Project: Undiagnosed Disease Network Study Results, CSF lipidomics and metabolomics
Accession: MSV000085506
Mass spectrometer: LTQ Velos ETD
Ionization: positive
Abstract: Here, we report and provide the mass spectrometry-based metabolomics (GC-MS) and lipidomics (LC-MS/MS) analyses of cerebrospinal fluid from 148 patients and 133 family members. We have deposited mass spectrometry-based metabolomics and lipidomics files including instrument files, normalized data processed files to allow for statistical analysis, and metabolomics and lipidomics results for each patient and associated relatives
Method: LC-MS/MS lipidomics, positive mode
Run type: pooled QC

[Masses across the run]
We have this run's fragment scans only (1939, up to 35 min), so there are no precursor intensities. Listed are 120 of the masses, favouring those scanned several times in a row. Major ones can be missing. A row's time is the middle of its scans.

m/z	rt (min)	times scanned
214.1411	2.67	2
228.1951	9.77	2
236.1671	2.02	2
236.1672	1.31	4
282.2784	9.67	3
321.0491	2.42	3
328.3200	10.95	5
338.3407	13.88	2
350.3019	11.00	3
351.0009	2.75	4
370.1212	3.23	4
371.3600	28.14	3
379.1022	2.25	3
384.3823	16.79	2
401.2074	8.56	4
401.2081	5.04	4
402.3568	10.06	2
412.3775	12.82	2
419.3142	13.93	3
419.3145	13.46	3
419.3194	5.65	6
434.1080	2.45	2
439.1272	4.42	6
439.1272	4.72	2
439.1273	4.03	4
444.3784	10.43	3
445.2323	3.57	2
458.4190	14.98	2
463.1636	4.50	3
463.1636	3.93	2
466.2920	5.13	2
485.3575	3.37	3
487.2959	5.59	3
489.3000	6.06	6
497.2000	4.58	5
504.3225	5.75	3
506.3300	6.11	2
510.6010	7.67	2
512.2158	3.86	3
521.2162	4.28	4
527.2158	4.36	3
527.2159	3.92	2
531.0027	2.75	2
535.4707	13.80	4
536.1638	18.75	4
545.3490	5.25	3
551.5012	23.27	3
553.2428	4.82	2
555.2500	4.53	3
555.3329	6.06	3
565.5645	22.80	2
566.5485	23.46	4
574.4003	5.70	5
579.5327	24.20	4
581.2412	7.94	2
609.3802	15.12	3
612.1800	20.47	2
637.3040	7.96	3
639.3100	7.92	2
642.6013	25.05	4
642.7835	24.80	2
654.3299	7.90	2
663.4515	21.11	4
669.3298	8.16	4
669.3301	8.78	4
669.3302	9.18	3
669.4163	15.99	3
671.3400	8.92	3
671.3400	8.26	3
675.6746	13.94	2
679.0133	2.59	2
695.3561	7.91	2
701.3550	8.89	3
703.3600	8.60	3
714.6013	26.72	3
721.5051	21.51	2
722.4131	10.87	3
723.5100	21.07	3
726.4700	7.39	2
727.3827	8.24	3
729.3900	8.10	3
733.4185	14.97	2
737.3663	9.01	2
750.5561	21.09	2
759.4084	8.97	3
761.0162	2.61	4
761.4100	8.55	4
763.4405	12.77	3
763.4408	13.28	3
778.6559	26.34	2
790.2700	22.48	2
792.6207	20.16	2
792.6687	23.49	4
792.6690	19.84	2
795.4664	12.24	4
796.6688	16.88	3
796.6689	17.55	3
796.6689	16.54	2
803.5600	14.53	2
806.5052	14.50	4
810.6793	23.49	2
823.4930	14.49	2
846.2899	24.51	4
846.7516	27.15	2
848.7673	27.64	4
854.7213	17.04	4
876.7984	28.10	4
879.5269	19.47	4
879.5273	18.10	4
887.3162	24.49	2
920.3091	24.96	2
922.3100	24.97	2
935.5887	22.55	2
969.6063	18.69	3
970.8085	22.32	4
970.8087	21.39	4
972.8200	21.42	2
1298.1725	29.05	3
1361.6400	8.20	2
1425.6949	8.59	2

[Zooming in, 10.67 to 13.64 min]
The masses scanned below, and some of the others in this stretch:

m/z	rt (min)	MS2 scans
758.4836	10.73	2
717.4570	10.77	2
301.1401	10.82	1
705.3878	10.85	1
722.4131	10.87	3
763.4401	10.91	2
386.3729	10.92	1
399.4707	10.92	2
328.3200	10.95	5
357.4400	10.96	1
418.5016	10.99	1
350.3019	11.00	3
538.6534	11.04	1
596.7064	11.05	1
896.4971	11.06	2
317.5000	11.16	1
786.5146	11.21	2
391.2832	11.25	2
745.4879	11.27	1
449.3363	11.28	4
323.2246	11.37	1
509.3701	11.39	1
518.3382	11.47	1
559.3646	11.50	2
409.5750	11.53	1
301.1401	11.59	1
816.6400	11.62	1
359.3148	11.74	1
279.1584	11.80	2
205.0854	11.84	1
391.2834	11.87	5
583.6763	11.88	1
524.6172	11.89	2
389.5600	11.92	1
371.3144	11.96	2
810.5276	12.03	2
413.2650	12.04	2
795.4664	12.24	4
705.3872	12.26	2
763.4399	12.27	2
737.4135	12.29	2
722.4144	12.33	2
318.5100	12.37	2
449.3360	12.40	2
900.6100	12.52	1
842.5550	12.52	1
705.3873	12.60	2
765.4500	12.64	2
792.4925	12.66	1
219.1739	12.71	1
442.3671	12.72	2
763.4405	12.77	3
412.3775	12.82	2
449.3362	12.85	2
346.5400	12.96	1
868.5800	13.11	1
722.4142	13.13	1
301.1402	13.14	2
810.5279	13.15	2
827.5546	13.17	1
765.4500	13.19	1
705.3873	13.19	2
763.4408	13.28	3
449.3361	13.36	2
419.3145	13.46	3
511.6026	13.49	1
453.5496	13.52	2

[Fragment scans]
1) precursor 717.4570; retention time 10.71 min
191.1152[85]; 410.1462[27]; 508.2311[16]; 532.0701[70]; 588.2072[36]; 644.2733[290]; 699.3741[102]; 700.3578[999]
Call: Ion formula probably C42H61N4O6+. A better scan would help confirm this. Some main peaks are unassigned, so the spectrum may be mixed.

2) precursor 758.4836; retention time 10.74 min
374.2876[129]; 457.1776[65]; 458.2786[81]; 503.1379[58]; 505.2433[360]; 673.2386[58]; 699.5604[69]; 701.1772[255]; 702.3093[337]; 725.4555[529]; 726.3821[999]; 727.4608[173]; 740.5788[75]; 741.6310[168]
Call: Ion formula probably C44H64N5O6+. Another ion of the same compound would help confirm this.

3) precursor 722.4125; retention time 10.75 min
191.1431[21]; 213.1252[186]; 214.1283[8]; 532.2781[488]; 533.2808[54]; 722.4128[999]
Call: [M+Na]+ of C42H57N3O6; best candidate, uncertain: Antioxidant TH-1790, Cc1cc(C(C)(C)C)c(O)c(C)c1Cn1c(=O)n(Cc2c(C)cc(C(C)(C)C)c(O)c2C)c(=O)n(Cc2c(C)cc(C(C)(C)C)c(O)c2C)c1=O.
Peak formulas, by exact mass:
- 191.1431 C13H19O+
- 213.1252 C13H18NaO+
- 722.4128 precursor
Structure candidates for C42H57N3O6 [M+Na]+, most likely first:
- Antioxidant TH-1790, Cc1cc(C(C)(C)C)c(O)c(C)c1Cn1c(=O)n(Cc2c(C)cc(C(C)(C)C)c(O)c2C)c(=O)n(Cc2c(C)cc(C(C)(C)C)c(O)c2C)c1=O 57%
- CCc1cc(Cn2c(=O)n(Cc3cc(CC)c(O)c(C(C)(C)C)c3)c(=O)n(Cc3cc(CC)c(O)c(C(C)(C)C)c3)c2=O)cc(C(C)(C)C)c1O 4%
- CC(C)c1cc(Cn2c(=O)n(Cc3cc(C(C)C)c(O)c(C(C)C)c3)c(=O)n(Cc3cc(C(C)C)c(O)c(C(C)C)c3)c2=O)cc(C(C)C)c1O 4%
- not listed 35%

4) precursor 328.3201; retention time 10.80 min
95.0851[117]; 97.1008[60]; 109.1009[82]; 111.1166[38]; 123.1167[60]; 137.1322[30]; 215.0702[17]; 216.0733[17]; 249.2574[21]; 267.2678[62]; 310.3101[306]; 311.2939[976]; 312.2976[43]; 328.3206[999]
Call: Likely NAE 18:0, CCCCCCCCCCCCCCCCCC(=O)NCCO or a close isomer (C20H41NO2, [M+H]+). Likely class: Organonitrogen compounds.
Peak formulas, by exact mass:
- 95.0851 C7H11+
- 97.1008 C7H13+
- 109.1009 C8H13+
- 123.1167 C9H15+
- 267.2678 C18H35O+ (C2H7NO lost)
- 310.3101 C20H40NO+ (H2O lost)
- 311.2939 C20H39O2+ (NH3 lost)
- 328.3206 precursor

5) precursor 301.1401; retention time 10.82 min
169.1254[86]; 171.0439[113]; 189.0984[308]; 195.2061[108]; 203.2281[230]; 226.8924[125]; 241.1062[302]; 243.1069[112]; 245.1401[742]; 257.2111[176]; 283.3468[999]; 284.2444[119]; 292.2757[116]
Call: The ion is C16H22NaO4+. Another ion of the same compound would help confirm this.

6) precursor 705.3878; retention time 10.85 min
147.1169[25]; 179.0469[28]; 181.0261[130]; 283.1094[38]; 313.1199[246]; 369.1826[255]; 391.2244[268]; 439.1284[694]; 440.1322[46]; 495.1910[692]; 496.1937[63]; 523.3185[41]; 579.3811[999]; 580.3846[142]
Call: Ion formula probably C42H54N2NaO6+. Another ion of the same compound would help confirm this.
Peak formulas, by exact mass:
- 181.0261 C10H6NaO2+
- 313.1199 C20H18NaO2+
- 369.1826 C24H26NaO2+
- 391.2244 C24H32NaO3+
- 439.1284 C26H19N2O5+
- 495.1910 C30H27N2O5+

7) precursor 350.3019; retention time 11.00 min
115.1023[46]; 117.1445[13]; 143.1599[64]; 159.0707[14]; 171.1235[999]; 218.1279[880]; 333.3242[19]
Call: This mass peaks at the same time as that of scan 4, and together they fit one molecule, C20H41NO2, as [M+H]+ there and [M+Na]+ here. The ion is then C20H41NNaO2+.

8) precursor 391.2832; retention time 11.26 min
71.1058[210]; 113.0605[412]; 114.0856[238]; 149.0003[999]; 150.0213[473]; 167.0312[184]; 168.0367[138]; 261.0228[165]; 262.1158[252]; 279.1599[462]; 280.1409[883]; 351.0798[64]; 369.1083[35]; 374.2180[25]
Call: C24H39O4+; most likely C24H38O4 as [M+H]+. No structure assigned. Some main peaks are unassigned, so the spectrum may be mixed.

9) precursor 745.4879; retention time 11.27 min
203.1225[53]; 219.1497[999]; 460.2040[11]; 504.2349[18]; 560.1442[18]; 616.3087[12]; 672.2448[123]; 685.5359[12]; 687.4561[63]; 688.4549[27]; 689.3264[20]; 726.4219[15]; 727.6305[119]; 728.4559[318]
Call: Ion formula probably C44H65N4O6+. Another ion of the same compound would help confirm this.
Peak formulas, by exact mass:
- 219.1497 C13H19N2O+

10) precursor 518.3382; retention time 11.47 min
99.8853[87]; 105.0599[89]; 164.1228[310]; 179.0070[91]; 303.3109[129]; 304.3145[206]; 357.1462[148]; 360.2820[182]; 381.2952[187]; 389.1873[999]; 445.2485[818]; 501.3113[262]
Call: Ion formula probably C30H49NO4P+. Another ion of the same compound would help confirm this.
Peak formulas, by exact mass:
- 389.1873 C22H30O4P+
- 445.2485 C26H38O4P+ (C4H11N lost)
- 501.3113 C30H46O4P+ (NH3 lost)

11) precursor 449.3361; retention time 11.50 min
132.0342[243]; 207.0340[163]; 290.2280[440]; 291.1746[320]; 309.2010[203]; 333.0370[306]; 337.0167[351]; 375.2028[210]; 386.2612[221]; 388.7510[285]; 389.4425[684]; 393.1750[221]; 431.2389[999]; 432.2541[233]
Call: Ion formula probably C26H45N2O4+. A better scan would help confirm this. Some main peaks are unassigned, so the spectrum may be mixed.

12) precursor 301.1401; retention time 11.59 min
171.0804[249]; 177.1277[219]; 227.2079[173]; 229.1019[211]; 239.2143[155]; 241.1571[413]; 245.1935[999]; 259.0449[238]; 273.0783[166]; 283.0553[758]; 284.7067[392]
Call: The ion is C16H22NaO4+. Another ion of the same compound would help confirm this.

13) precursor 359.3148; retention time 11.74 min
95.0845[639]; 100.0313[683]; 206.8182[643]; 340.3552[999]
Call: The ion is C21H43O4+. A better scan would help confirm this.

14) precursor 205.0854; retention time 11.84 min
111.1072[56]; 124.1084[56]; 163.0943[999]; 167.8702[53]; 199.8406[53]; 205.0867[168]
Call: Ion formula probably C12H13O3+.

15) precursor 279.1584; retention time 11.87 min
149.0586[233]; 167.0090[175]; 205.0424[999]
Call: The ion is C16H23O4+. A better scan would help confirm this. Some main peaks are unassigned, so the spectrum may be mixed.

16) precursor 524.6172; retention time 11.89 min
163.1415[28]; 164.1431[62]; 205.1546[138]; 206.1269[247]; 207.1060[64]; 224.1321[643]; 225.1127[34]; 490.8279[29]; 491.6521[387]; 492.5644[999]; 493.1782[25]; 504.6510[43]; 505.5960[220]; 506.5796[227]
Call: Likely inorganic or metal-containing ion. A better scan would help confirm this.

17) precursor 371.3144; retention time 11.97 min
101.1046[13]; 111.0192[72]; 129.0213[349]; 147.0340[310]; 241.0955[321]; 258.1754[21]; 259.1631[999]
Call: The ion is C22H43O4+. A better scan would help confirm this. Some main peaks are unassigned, so the spectrum may be mixed.

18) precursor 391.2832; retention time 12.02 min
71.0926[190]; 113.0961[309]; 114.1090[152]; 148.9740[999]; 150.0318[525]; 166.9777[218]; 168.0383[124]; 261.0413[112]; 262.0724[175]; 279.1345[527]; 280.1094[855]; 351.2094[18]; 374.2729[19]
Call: Ion formula probably C24H39O4+. Some main peaks are unassigned, so the spectrum may be mixed.

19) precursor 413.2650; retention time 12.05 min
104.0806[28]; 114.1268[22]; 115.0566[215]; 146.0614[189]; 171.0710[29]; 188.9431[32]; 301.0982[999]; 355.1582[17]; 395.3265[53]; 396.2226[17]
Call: The ion is C24H38NaO4+. A better scan would help confirm this.

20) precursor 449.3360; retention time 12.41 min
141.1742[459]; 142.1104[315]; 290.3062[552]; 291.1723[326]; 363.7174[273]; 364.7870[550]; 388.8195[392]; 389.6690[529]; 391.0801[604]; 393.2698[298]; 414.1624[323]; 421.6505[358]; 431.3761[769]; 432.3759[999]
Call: Ion formula probably C26H45N2O4+. A better scan would help confirm this. Some main peaks are unassigned, so the spectrum may be mixed.

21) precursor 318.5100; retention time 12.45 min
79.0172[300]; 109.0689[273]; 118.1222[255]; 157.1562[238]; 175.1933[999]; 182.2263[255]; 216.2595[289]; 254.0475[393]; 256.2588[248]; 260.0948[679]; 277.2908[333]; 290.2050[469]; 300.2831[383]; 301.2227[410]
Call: Fragments with one fitting formula: 118.1222 C6H16NO+, 79.0172 C5H3O+.

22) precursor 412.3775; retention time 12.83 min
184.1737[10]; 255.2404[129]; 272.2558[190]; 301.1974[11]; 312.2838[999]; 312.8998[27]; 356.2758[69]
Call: The ion is C25H50NO3+. A better scan would help confirm this.

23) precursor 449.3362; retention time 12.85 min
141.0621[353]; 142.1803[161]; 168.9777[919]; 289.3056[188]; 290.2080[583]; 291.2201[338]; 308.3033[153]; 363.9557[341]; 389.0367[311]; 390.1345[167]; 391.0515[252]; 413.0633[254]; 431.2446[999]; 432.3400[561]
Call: Ion formula probably C26H45N2O4+. A better scan would help confirm this. Some main peaks are unassigned, so the spectrum may be mixed.

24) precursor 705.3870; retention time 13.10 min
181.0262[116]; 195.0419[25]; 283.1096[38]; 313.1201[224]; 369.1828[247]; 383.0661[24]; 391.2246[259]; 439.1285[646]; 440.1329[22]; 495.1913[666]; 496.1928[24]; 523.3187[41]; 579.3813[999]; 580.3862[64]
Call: Candidate ion formulas, none certain: C35H63O10P2+ 0.19; C40H59NaO7P+ 0.09.

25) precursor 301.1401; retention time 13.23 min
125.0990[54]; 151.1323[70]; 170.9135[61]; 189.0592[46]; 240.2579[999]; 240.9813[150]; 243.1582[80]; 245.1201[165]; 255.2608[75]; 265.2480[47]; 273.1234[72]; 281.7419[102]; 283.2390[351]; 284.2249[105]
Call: The ion is C16H22NaO4+. Another ion of the same compound would help confirm this.

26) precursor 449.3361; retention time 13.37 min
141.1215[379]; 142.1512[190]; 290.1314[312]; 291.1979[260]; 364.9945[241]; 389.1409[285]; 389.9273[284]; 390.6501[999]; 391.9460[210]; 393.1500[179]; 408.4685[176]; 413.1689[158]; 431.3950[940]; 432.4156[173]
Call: Ion formula probably C26H45N2O4+. A better scan would help confirm this. Some main peaks are unassigned, so the spectrum may be mixed.

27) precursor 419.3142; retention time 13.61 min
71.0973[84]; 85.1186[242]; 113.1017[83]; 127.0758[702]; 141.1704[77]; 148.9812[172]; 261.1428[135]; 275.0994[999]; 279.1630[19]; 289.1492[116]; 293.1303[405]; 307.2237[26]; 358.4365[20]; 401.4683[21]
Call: Ion formula probably C26H43O4+. A better scan would help confirm this. Some main peaks are unassigned, so the spectrum may be mixed.

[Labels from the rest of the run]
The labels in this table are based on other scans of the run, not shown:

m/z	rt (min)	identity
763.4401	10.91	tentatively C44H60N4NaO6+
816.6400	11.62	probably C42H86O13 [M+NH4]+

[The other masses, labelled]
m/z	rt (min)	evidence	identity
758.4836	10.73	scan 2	tentatively C44H64N5O6+
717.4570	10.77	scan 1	tentatively C42H61N4O6+ (the spectrum may be mixed)
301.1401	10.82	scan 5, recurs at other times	probably C16H22NaO4+ (perhaps background, or a peak's tail)
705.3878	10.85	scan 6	tentatively C42H54N2NaO6+
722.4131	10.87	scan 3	tentatively Antioxidant TH-1790, C42H57N3O6 [M+Na]+, usually a lab contaminant
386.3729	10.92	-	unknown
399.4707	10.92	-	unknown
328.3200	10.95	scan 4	likely NAE 18:0 or an isomer, C20H41NO2 [M+H]+
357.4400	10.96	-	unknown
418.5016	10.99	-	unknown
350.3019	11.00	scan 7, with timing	probably [M+Na]+ of the molecule that gives 328.3200 (likely NAE 18:0 or an isomer)
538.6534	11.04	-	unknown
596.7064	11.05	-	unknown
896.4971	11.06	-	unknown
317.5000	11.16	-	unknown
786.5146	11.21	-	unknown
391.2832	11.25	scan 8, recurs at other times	probably C24H38O4 [M+H]+ (the spectrum may be mixed) (perhaps background, or a peak's tail)
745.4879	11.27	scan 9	tentatively C44H65N4O6+
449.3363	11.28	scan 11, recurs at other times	tentatively C26H45N2O4+ (the spectrum may be mixed) (perhaps background, or a peak's tail)
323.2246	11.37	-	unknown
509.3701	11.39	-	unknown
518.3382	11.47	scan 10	tentatively C30H49NO4P+
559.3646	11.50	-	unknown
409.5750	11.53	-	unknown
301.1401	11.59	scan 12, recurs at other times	probably C16H22NaO4+ (perhaps background, or a peak's tail)
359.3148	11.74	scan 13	probably C21H43O4+
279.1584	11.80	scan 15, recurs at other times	probably C16H23O4+ (the spectrum may be mixed) (perhaps background, or a peak's tail)
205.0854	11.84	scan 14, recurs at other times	tentatively C12H13O3+ (perhaps background, or a peak's tail)
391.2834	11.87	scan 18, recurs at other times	tentatively C24H39O4+ (the spectrum may be mixed) (perhaps background, or a peak's tail)
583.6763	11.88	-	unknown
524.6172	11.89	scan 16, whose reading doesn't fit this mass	unknown
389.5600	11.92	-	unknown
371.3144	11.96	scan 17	probably C22H43O4+ (the spectrum may be mixed)
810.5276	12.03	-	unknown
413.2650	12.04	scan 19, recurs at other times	probably C24H38NaO4+ (perhaps background, or a peak's tail)
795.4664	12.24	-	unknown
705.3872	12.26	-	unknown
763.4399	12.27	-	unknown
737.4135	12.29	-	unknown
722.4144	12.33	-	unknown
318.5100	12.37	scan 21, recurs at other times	unknown (perhaps background, or a peak's tail)
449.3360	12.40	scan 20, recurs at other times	tentatively C26H45N2O4+ (the spectrum may be mixed) (perhaps background, or a peak's tail)
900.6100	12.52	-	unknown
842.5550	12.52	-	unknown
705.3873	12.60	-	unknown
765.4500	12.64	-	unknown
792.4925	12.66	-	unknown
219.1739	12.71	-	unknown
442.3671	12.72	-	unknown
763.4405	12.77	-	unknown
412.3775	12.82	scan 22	probably C25H50NO3+
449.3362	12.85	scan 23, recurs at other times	tentatively C26H45N2O4+ (the spectrum may be mixed) (perhaps background, or a peak's tail)
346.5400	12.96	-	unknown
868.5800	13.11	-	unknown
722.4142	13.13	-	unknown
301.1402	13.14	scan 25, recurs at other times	probably C16H22NaO4+ (perhaps background, or a peak's tail)
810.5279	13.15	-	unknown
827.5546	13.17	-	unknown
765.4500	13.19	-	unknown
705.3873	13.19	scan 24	unknown
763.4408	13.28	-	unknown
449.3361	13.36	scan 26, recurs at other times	tentatively C26H45N2O4+ (the spectrum may be mixed) (perhaps background, or a peak's tail)
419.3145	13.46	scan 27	tentatively C26H43O4+ (the spectrum may be mixed)
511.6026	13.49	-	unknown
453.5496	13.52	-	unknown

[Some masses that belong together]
- At 10.95 min, 2 masses probably come from one molecule, likely NAE 18:0 or an isomer (C20H41NO2): 328.3200 [M+H]+ and 350.3019 [M+Na]+.